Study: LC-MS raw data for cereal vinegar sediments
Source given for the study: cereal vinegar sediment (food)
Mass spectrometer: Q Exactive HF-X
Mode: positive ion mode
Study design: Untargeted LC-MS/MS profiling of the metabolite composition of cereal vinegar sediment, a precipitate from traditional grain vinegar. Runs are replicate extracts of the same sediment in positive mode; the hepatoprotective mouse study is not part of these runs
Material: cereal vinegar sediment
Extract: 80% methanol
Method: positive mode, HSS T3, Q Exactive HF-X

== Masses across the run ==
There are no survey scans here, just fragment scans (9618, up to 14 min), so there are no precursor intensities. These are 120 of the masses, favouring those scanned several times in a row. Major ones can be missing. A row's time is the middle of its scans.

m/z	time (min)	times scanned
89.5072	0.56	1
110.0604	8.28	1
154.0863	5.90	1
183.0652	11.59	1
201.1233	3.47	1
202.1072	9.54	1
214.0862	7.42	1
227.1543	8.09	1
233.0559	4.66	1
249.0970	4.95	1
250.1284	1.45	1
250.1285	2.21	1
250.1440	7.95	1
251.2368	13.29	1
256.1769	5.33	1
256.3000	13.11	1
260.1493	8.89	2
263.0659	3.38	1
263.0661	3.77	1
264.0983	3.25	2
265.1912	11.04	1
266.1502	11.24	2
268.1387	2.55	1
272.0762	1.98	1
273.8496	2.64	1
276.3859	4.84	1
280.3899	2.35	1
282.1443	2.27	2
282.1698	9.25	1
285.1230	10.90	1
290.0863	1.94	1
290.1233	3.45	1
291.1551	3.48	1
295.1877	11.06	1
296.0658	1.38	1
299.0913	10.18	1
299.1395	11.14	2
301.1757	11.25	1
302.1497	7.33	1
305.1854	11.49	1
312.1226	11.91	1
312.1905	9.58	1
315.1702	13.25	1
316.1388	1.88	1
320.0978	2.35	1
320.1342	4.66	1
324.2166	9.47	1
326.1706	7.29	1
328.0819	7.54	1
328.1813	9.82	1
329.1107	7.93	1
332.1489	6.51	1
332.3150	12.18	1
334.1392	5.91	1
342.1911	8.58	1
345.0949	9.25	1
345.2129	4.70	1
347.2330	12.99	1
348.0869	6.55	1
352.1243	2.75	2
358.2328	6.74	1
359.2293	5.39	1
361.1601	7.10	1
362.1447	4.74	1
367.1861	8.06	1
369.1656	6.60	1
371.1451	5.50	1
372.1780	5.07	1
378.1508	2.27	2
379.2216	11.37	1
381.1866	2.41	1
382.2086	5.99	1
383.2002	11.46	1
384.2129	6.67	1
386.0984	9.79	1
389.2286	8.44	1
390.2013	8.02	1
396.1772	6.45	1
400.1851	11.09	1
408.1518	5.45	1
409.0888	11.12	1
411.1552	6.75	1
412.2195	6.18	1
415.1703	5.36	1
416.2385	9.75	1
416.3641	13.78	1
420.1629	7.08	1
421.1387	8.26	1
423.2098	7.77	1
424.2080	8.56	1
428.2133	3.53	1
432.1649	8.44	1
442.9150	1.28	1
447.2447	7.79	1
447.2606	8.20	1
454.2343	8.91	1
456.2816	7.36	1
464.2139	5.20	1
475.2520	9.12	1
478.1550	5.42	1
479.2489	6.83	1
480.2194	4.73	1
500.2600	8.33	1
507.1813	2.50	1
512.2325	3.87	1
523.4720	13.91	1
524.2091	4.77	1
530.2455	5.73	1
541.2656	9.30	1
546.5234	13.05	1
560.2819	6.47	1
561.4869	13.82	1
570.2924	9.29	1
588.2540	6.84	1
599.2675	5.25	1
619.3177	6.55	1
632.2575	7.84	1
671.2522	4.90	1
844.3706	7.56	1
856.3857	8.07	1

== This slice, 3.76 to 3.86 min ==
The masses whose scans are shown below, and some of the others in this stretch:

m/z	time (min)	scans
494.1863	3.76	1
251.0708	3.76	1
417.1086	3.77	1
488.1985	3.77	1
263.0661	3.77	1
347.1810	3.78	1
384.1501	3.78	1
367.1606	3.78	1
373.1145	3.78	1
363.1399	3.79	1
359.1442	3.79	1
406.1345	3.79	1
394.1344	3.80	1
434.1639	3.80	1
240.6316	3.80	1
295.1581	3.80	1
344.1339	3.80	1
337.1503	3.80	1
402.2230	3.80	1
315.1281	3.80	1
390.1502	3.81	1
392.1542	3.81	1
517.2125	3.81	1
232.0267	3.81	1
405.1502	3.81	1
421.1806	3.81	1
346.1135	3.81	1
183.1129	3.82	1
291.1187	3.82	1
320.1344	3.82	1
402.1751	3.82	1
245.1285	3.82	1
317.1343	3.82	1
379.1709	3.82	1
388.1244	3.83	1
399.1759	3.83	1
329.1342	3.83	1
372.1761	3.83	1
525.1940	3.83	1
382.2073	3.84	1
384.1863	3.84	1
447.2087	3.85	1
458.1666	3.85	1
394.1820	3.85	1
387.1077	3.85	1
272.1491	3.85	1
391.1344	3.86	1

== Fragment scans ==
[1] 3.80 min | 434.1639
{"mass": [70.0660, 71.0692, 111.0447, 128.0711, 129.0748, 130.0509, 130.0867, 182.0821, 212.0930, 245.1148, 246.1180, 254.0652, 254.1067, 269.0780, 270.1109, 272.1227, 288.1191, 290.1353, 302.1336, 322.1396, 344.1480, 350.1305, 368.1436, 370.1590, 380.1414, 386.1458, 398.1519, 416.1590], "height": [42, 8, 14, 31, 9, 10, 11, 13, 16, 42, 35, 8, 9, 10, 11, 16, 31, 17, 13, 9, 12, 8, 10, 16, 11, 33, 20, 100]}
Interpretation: Fragments with one fitting formula: 130.0867 C6H12NO2+, 130.0509 C5H8NO3+, 128.0711 C6H10NO2+, 111.0447 C6H7O2+, 70.0660 C4H8N+.

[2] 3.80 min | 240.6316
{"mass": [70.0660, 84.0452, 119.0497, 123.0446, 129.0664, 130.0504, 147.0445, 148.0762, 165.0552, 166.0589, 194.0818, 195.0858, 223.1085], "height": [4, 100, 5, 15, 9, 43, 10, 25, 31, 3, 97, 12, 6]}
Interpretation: No confident match or formula.

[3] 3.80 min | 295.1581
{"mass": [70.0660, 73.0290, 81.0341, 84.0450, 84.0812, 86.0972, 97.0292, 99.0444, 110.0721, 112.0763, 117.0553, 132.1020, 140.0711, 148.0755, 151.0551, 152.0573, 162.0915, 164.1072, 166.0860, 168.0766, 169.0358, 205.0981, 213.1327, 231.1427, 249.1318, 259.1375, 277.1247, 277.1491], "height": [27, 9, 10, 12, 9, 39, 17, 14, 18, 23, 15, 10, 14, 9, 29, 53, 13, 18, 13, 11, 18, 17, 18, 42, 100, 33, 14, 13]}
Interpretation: Losses from the precursor: H2O to 277.1491, 2 H2O to 259.1375, CH2O2 + H2O to 231.1427. Fragments with one fitting formula: 117.0553 C5H9O3+, 112.0763 C6H10NO+, 110.0721 C5H8N3+, 86.0972 C5H12N+, 84.0812 C5H10N+, 84.0450 C4H6NO+, 81.0341 C5H5O+, 73.0290 C3H5O2+, 70.0660 C4H8N+.

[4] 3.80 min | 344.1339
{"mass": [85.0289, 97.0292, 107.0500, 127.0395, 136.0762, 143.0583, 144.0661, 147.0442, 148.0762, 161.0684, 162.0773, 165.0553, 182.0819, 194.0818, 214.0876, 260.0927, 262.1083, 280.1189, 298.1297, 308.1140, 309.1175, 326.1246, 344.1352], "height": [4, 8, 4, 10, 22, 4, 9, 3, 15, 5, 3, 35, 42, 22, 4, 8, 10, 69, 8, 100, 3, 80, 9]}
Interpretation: Likely formula C15H21NO8 ([M+H]+, ion C15H22NO8+). Class: Carboxylic acids and derivatives.
Assigned peaks:
  344.1352 C15H22NO8+ precursor
  326.1246 C15H20NO7+ loss of H2O
  308.1140 C15H18NO6+ loss of 2 H2O
  298.1297 C14H20NO6+ loss of CH2O2
  280.1189 C14H18NO5+ loss of CH2O2 + H2O
  262.1083 C14H16NO4+
  260.0927 C14H14NO4+
  194.0818 C10H12NO3+
  182.0819 C9H12NO3+
  165.0553 C9H9O3+
  148.0762 C9H10NO+
  144.0661 C6H10NO3+
  136.0762 C8H10NO+
  127.0395 C6H7O3+
  97.0292 C5H5O2+
Ranked candidates for C15H21NO8 [M+H]+:
  N-(1-deoxy-fructopyranos-1-yl)-tyrosine betaine, O=C(O)C(Cc1ccc(O)cc1)NCC1(O)OCC(O)C(O)C1O 0.18
  N-Fructosyl tyrosine, O=C(O)C(Cc1ccc(O)cc1)NCC1(O)OC(CO)C(O)C1O 0.17
  O=C(O)C(Cc1ccc(O)cc1)NCC(=O)C(O)C(O)C(O)CO 0.03
  not listed 0.62

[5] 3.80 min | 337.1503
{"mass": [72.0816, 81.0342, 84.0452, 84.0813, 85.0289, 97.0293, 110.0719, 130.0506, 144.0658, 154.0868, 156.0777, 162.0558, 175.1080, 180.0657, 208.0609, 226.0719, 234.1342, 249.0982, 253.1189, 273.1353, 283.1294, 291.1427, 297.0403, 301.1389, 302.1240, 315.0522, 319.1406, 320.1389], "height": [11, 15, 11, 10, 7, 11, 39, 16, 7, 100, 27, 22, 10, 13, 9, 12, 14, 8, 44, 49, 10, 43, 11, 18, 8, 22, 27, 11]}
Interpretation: Losses from the precursor: H2O to 319.1406, CH2O2 + H2O to 273.1353. Candidate ion formulas, none certain: C15H21N4O5+, score 0.88. The first would be C15H20N4O5 as [M+H]+. Assuming C15H21N4O5+: fragment formulas: 319.1406 C15H19N4O4+, 283.1294 C13H19N2O5+, 273.1353 C14H17N4O2+, 253.1189 C12H17N2O4+, 226.0719 C10H12NO5+, 208.0609 C10H10NO4+, 180.0657 C9H10NO3+, 175.1080 C7H15N2O3+, 162.0558 C9H8NO2+, 156.0777 C6H10N3O2+, 154.0868 C8H12NO2+, 144.0658 C6H10NO3+, 130.0506 C5H8NO3+, 110.0719 C5H8N3+, 97.0293 C5H5O2+, 85.0289 C4H5O2+, 84.0813 C5H10N+, 84.0452 C4H6NO+, 81.0342 C5H5O+, 72.0816 C4H10N+.

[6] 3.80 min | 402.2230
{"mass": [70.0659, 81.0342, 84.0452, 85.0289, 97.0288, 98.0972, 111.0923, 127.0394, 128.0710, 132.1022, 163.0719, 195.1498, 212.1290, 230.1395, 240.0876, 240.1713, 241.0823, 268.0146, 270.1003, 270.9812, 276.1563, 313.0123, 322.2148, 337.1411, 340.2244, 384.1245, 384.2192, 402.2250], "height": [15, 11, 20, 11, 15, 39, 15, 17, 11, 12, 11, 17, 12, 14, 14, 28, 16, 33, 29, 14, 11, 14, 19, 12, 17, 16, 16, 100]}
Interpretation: Losses from the precursor: C6H10O5 to 240.1713. Fragments with one fitting formula: 132.1022 C6H14NO2+, 128.0710 C6H10NO2+, 127.0394 C6H7O3+, 111.0923 C6H11N2+, 98.0972 C6H12N+, 97.0288 C5H5O2+, 85.0289 C4H5O2+, 84.0452 C4H6NO+, 81.0342 C5H5O+, 70.0659 C4H8N+.

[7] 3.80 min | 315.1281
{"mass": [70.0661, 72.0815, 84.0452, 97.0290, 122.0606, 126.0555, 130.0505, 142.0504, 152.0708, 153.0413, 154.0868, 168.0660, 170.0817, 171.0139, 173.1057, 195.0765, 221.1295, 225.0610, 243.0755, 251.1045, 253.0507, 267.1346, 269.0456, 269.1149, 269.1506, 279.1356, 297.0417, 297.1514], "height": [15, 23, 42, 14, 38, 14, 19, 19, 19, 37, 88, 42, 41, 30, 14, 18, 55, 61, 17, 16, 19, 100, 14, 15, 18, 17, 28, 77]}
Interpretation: Fragments with one fitting formula: 142.0504 C6H8NO3+, 130.0505 C5H8NO3+, 126.0555 C6H8NO2+, 122.0606 C7H8NO+, 97.0290 C5H5O2+, 84.0452 C4H6NO+, 72.0815 C4H10N+, 70.0661 C4H8N+.

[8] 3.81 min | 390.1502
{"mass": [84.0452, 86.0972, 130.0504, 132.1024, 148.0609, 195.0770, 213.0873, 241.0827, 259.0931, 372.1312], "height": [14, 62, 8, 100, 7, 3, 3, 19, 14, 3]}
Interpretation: Likely formula C15H23N3O9 ([M+H]+, ion C15H24N3O9+).
Assigned peaks:
  259.0931 C10H15N2O6+
  241.0827 C10H13N2O5+
  148.0609 C5H10NO4+
  132.1024 C6H14NO2+
  130.0504 C5H8NO3+
  86.0972 C5H12N+
  84.0452 C4H6NO+

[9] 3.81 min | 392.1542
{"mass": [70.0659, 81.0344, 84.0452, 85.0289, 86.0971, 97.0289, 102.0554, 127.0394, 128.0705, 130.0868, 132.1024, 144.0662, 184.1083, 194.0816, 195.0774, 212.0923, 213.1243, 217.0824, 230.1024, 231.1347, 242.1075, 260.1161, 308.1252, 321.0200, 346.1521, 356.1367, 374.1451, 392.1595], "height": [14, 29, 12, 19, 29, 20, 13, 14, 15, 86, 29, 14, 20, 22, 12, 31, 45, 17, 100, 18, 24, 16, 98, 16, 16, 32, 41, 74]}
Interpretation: Losses from the precursor: H2O to 374.1451, C6H10O5 to 230.1024, C6H12O6 to 212.0923. Fragments with one fitting formula: 144.0662 C6H10NO3+, 132.1024 C6H14NO2+, 130.0868 C6H12NO2+, 127.0394 C6H7O3+, 102.0554 C4H8NO2+, 97.0289 C5H5O2+, 86.0971 C5H12N+, 85.0289 C4H5O2+, 84.0452 C4H6NO+, 81.0344 C5H5O+, 70.0659 C4H8N+.

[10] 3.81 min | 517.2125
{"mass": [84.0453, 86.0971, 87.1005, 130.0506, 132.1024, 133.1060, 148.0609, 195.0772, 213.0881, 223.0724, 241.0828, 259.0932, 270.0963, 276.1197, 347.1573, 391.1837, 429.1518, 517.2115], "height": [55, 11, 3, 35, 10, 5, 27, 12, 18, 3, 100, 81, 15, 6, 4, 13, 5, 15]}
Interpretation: Fragments with one fitting formula: 132.1024 C6H14NO2+, 130.0506 C5H8NO3+, 86.0971 C5H12N+, 84.0453 C4H6NO+.

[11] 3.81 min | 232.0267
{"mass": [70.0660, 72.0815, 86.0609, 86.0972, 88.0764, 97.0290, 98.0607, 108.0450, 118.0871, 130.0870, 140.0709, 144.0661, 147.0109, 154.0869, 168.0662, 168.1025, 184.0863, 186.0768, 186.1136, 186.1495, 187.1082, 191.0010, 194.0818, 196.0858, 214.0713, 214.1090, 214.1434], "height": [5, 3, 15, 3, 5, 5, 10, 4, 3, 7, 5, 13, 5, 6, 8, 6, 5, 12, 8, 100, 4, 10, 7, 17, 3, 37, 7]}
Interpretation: Fragments with one fitting formula: 168.0662 C8H10NO3+, 144.0661 C6H10NO3+, 98.0607 C5H8NO+, 86.0609 C4H8NO+, 70.0660 C4H8N+.

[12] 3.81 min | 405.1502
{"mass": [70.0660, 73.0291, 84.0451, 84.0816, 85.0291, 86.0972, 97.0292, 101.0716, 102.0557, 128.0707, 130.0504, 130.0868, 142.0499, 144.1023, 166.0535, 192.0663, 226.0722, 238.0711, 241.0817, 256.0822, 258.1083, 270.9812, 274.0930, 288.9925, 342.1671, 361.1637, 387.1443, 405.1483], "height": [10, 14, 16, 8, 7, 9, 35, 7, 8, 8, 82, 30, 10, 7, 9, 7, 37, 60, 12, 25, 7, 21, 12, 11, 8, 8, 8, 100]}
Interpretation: Fragments with one fitting formula: 144.1023 C7H14NO2+, 142.0499 C6H8NO3+, 130.0868 C6H12NO2+, 130.0504 C5H8NO3+, 102.0557 C4H8NO2+, 101.0716 C4H9N2O+, 97.0292 C5H5O2+, 86.0972 C5H12N+, 85.0291 C4H5O2+, 84.0816 C5H10N+, 84.0451 C4H6NO+, 73.0291 C3H5O2+, 70.0660 C4H8N+.

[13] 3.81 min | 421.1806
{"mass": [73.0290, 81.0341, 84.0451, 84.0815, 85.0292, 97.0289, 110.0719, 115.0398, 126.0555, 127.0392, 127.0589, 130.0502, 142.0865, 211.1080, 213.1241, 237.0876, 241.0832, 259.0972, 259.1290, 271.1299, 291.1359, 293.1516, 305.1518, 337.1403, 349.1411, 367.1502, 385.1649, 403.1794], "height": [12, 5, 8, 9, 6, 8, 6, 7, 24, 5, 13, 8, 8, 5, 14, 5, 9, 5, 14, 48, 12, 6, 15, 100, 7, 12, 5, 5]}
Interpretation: Likely formula C17H28N2O10 ([M+H]+, ion C17H29N2O10+).
Assigned peaks:
  367.1502 C17H23N2O7+ loss of 3 H2O
  349.1411 C17H21N2O6+
  337.1403 C16H21N2O6+
  305.1518 C16H21N2O4+
  293.1516 C15H21N2O4+
  291.1359 C15H19N2O4+
  271.1299 C12H19N2O5+
  259.0972 C15H15O4+
  241.0832 C10H13N2O5+
  213.1241 C10H17N2O3+
  211.1080 C10H15N2O3+
  142.0865 C7H12NO2+
  130.0502 C5H8NO3+
  127.0392 C6H7O3+
  126.0555 C6H8NO2+
  115.0398 C5H7O3+
  97.0289 C5H5O2+
  85.0292 C4H5O2+
  84.0815 C5H10N+
  84.0451 C4H6NO+
  81.0341 C5H5O+
  73.0290 C3H5O2+

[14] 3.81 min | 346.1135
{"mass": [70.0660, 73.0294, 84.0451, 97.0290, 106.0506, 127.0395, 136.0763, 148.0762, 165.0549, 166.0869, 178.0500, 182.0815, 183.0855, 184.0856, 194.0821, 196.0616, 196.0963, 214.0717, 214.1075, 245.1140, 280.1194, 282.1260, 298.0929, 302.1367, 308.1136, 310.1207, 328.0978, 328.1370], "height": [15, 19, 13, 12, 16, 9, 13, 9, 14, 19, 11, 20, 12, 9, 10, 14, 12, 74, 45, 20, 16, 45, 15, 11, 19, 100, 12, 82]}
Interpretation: Best ion formula, uncertain: C14H20NO9+. This ion alone may not settle the call.

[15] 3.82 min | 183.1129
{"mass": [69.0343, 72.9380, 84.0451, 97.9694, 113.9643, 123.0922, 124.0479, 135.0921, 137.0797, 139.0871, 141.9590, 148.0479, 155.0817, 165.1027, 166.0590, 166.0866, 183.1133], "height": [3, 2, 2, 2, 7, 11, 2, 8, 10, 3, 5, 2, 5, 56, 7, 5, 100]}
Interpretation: Likely formula C9H14N2O2 ([M+H]+, ion C9H15N2O2+).
Assigned peaks:
  183.1133 C9H15N2O2+ precursor
  166.0866 C9H12NO2+ loss of NH3
  165.1027 C9H13N2O+ loss of H2O
  155.0817 C7H11N2O2+ loss of C2H4
  135.0921 C8H11N2+ loss of CH4O2
  123.0922 C7H11N2+ loss of C2H4O2
  69.0343 C4H5O+

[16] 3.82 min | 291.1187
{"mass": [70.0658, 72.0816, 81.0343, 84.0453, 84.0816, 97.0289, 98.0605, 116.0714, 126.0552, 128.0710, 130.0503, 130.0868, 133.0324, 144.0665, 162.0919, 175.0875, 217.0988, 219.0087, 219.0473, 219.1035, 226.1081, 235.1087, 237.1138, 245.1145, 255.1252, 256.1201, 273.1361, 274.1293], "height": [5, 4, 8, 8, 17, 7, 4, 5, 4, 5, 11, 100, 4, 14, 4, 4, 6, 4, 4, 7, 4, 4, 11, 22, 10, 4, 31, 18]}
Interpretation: Likely formula C11H18N2O7 ([M+H]+, ion C11H19N2O7+). Class: Carboxylic acids and derivatives.
Assigned peaks:
  245.1145 C10H17N2O5+ loss of CH2O2
  175.0875 C10H11N2O+
  162.0919 C10H12NO+
  144.0665 C6H10NO3+
  130.0868 C6H12NO2+
  130.0503 C5H8NO3+
  128.0710 C6H10NO2+
  126.0552 C6H8NO2+
  116.0714 C5H10NO2+
  97.0289 C5H5O2+
  84.0816 C5H10N+
  84.0453 C4H6NO+
  81.0343 C5H5O+
  70.0658 C4H8N+

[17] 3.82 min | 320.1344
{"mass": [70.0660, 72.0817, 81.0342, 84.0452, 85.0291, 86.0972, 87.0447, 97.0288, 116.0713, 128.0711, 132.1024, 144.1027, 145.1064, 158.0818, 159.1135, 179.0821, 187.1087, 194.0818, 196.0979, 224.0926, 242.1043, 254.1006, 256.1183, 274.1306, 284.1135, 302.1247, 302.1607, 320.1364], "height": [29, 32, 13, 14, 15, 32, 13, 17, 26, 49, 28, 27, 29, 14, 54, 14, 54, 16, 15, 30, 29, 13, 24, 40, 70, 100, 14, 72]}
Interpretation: Likely formula C13H21NO8 ([M+H]+, ion C13H22NO8+). Class: Carboxylic acids and derivatives.
Assigned peaks:
  320.1364 C13H22NO8+ precursor
  302.1247 C13H20NO7+ loss of H2O
  284.1135 C13H18NO6+ loss of 2 H2O
  274.1306 C12H20NO6+ loss of CH2O2
  256.1183 C12H18NO5+ loss of CH2O2 + H2O
  242.1043 C11H16NO5+ loss of C2H6O3
  224.0926 C11H14NO4+
  196.0979 C10H14NO3+
  194.0818 C10H12NO3+
  158.0818 C7H12NO3+
  144.1027 C7H14NO2+
  132.1024 C6H14NO2+
  128.0711 C6H10NO2+
  116.0713 C5H10NO2+
  97.0288 C5H5O2+
  87.0447 C4H7O2+
  86.0972 C5H12N+
  85.0291 C4H5O2+
  84.0452 C4H6NO+
  81.0342 C5H5O+
  72.0817 C4H10N+
  70.0660 C4H8N+

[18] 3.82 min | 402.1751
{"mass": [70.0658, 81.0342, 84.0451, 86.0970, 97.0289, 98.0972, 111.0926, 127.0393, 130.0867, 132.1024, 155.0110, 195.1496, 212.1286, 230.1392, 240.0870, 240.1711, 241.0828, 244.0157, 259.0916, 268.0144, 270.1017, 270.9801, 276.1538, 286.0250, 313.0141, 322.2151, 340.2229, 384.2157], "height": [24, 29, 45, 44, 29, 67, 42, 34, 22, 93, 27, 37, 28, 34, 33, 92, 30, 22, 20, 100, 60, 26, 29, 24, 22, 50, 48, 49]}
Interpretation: Fragments with one fitting formula: 132.1024 C6H14NO2+, 130.0867 C6H12NO2+, 127.0393 C6H7O3+, 111.0926 C6H11N2+, 98.0972 C6H12N+, 97.0289 C5H5O2+, 86.0970 C5H12N+, 84.0451 C4H6NO+, 81.0342 C5H5O+, 70.0658 C4H8N+.

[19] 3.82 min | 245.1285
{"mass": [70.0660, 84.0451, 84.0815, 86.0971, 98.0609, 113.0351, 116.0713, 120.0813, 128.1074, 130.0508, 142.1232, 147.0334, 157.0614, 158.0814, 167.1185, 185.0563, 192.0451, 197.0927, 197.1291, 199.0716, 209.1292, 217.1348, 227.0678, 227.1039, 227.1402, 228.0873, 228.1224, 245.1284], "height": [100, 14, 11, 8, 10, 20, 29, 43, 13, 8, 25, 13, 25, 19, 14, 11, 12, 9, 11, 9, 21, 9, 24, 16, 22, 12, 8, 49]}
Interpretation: [M+H]+ of C14H16N2O2; a weak lead is cyclo(L-Phe-D-Pro), O=C1NC(Cc2ccccc2)C(=O)N2CCCC12 or something close to it.

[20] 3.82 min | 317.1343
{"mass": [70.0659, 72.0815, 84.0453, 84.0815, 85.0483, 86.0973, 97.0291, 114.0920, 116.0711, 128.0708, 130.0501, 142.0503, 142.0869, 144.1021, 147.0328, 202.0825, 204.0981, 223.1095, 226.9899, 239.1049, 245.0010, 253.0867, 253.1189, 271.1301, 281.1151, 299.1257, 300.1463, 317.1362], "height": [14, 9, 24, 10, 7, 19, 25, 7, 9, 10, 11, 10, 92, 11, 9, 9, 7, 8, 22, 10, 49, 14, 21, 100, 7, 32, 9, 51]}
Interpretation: Best ion formula, uncertain: C13H21N2O7+. This spectrum alone may not be enough to confirm it.
Assigned peaks:
  317.1362 C13H21N2O7+ precursor
  299.1257 C13H19N2O6+ loss of H2O
  281.1151 C13H17N2O5+ loss of 2 H2O
  271.1301 C12H19N2O5+ loss of CH2O2
  253.1189 C12H17N2O4+ loss of CH2O2 + H2O
  223.1095 C11H15N2O3+ loss of C2H6O4
  144.1021 C7H14NO2+
  142.0869 C7H12NO2+
  142.0503 C6H8NO3+
  130.0501 C5H8NO3+
  128.0708 C6H10NO2+
  116.0711 C5H10NO2+
  114.0920 C6H12NO+
  97.0291 C5H5O2+
  86.0973 C5H12N+
  84.0815 C5H10N+
  84.0453 C4H6NO+
  72.0815 C4H10N+
  70.0659 C4H8N+

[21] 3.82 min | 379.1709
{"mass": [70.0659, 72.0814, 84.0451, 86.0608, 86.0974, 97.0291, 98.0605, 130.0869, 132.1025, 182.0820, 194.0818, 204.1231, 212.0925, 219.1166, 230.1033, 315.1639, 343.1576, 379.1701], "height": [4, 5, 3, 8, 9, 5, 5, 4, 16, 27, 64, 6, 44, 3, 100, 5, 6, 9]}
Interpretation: Level 4: C15H26N2O9 | [M+H]+.
Assigned peaks:
  379.1701 C15H27N2O9+ precursor
  230.1033 C10H16NO5+
  212.0925 C10H14NO4+
  204.1231 C9H18NO4+
  194.0818 C10H12NO3+
  182.0820 C9H12NO3+
  132.1025 C6H14NO2+
  130.0869 C6H12NO2+
  98.0605 C5H8NO+
  97.0291 C5H5O2+
  86.0974 C5H12N+
  86.0608 C4H8NO+
  72.0814 C4H10N+

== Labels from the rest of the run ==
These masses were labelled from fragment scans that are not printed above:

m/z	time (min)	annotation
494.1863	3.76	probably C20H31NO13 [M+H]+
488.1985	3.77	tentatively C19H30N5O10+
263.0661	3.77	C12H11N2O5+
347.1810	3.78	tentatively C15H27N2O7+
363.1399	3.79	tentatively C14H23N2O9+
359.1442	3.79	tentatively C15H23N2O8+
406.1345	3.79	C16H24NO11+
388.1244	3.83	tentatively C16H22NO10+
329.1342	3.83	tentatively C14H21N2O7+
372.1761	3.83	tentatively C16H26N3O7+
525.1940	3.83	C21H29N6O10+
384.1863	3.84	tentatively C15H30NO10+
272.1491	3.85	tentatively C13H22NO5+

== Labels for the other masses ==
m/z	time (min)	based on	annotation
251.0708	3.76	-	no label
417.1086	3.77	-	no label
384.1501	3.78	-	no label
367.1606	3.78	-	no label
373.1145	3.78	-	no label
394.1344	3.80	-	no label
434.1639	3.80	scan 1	no label
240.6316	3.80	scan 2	no label
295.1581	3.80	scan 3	no label
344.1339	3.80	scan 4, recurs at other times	probably C15H21NO8 [M+H]+ (perhaps background, or a peak's tail)
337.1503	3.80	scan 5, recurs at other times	no label (perhaps background, or a peak's tail)
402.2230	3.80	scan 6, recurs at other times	no label (perhaps background, or a peak's tail)
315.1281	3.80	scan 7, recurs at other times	no label (perhaps background, or a peak's tail)
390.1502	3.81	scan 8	probably C15H23N3O9 [M+H]+
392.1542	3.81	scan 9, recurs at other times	no label (perhaps background, or a peak's tail)
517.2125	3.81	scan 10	no label
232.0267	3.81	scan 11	no label
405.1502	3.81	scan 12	no label
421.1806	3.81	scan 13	probably C17H28N2O10 [M+H]+
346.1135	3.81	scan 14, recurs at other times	tentatively C14H20NO9+ (perhaps background, or a peak's tail)
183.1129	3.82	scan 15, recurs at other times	probably C9H14N2O2 [M+H]+ (perhaps background, or a peak's tail)
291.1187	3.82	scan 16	probably C11H18N2O7 [M+H]+
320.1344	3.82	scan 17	probably C13H21NO8 [M+H]+
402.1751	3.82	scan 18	no label
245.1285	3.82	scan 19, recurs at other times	tentatively cyclo(L-Phe-D-Pro) or an isomer, C14H16N2O2 [M+H]+ (perhaps background, or a peak's tail)
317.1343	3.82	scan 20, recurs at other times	tentatively C13H21N2O7+ (perhaps background, or a peak's tail)
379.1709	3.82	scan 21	probably C15H26N2O9 [M+H]+
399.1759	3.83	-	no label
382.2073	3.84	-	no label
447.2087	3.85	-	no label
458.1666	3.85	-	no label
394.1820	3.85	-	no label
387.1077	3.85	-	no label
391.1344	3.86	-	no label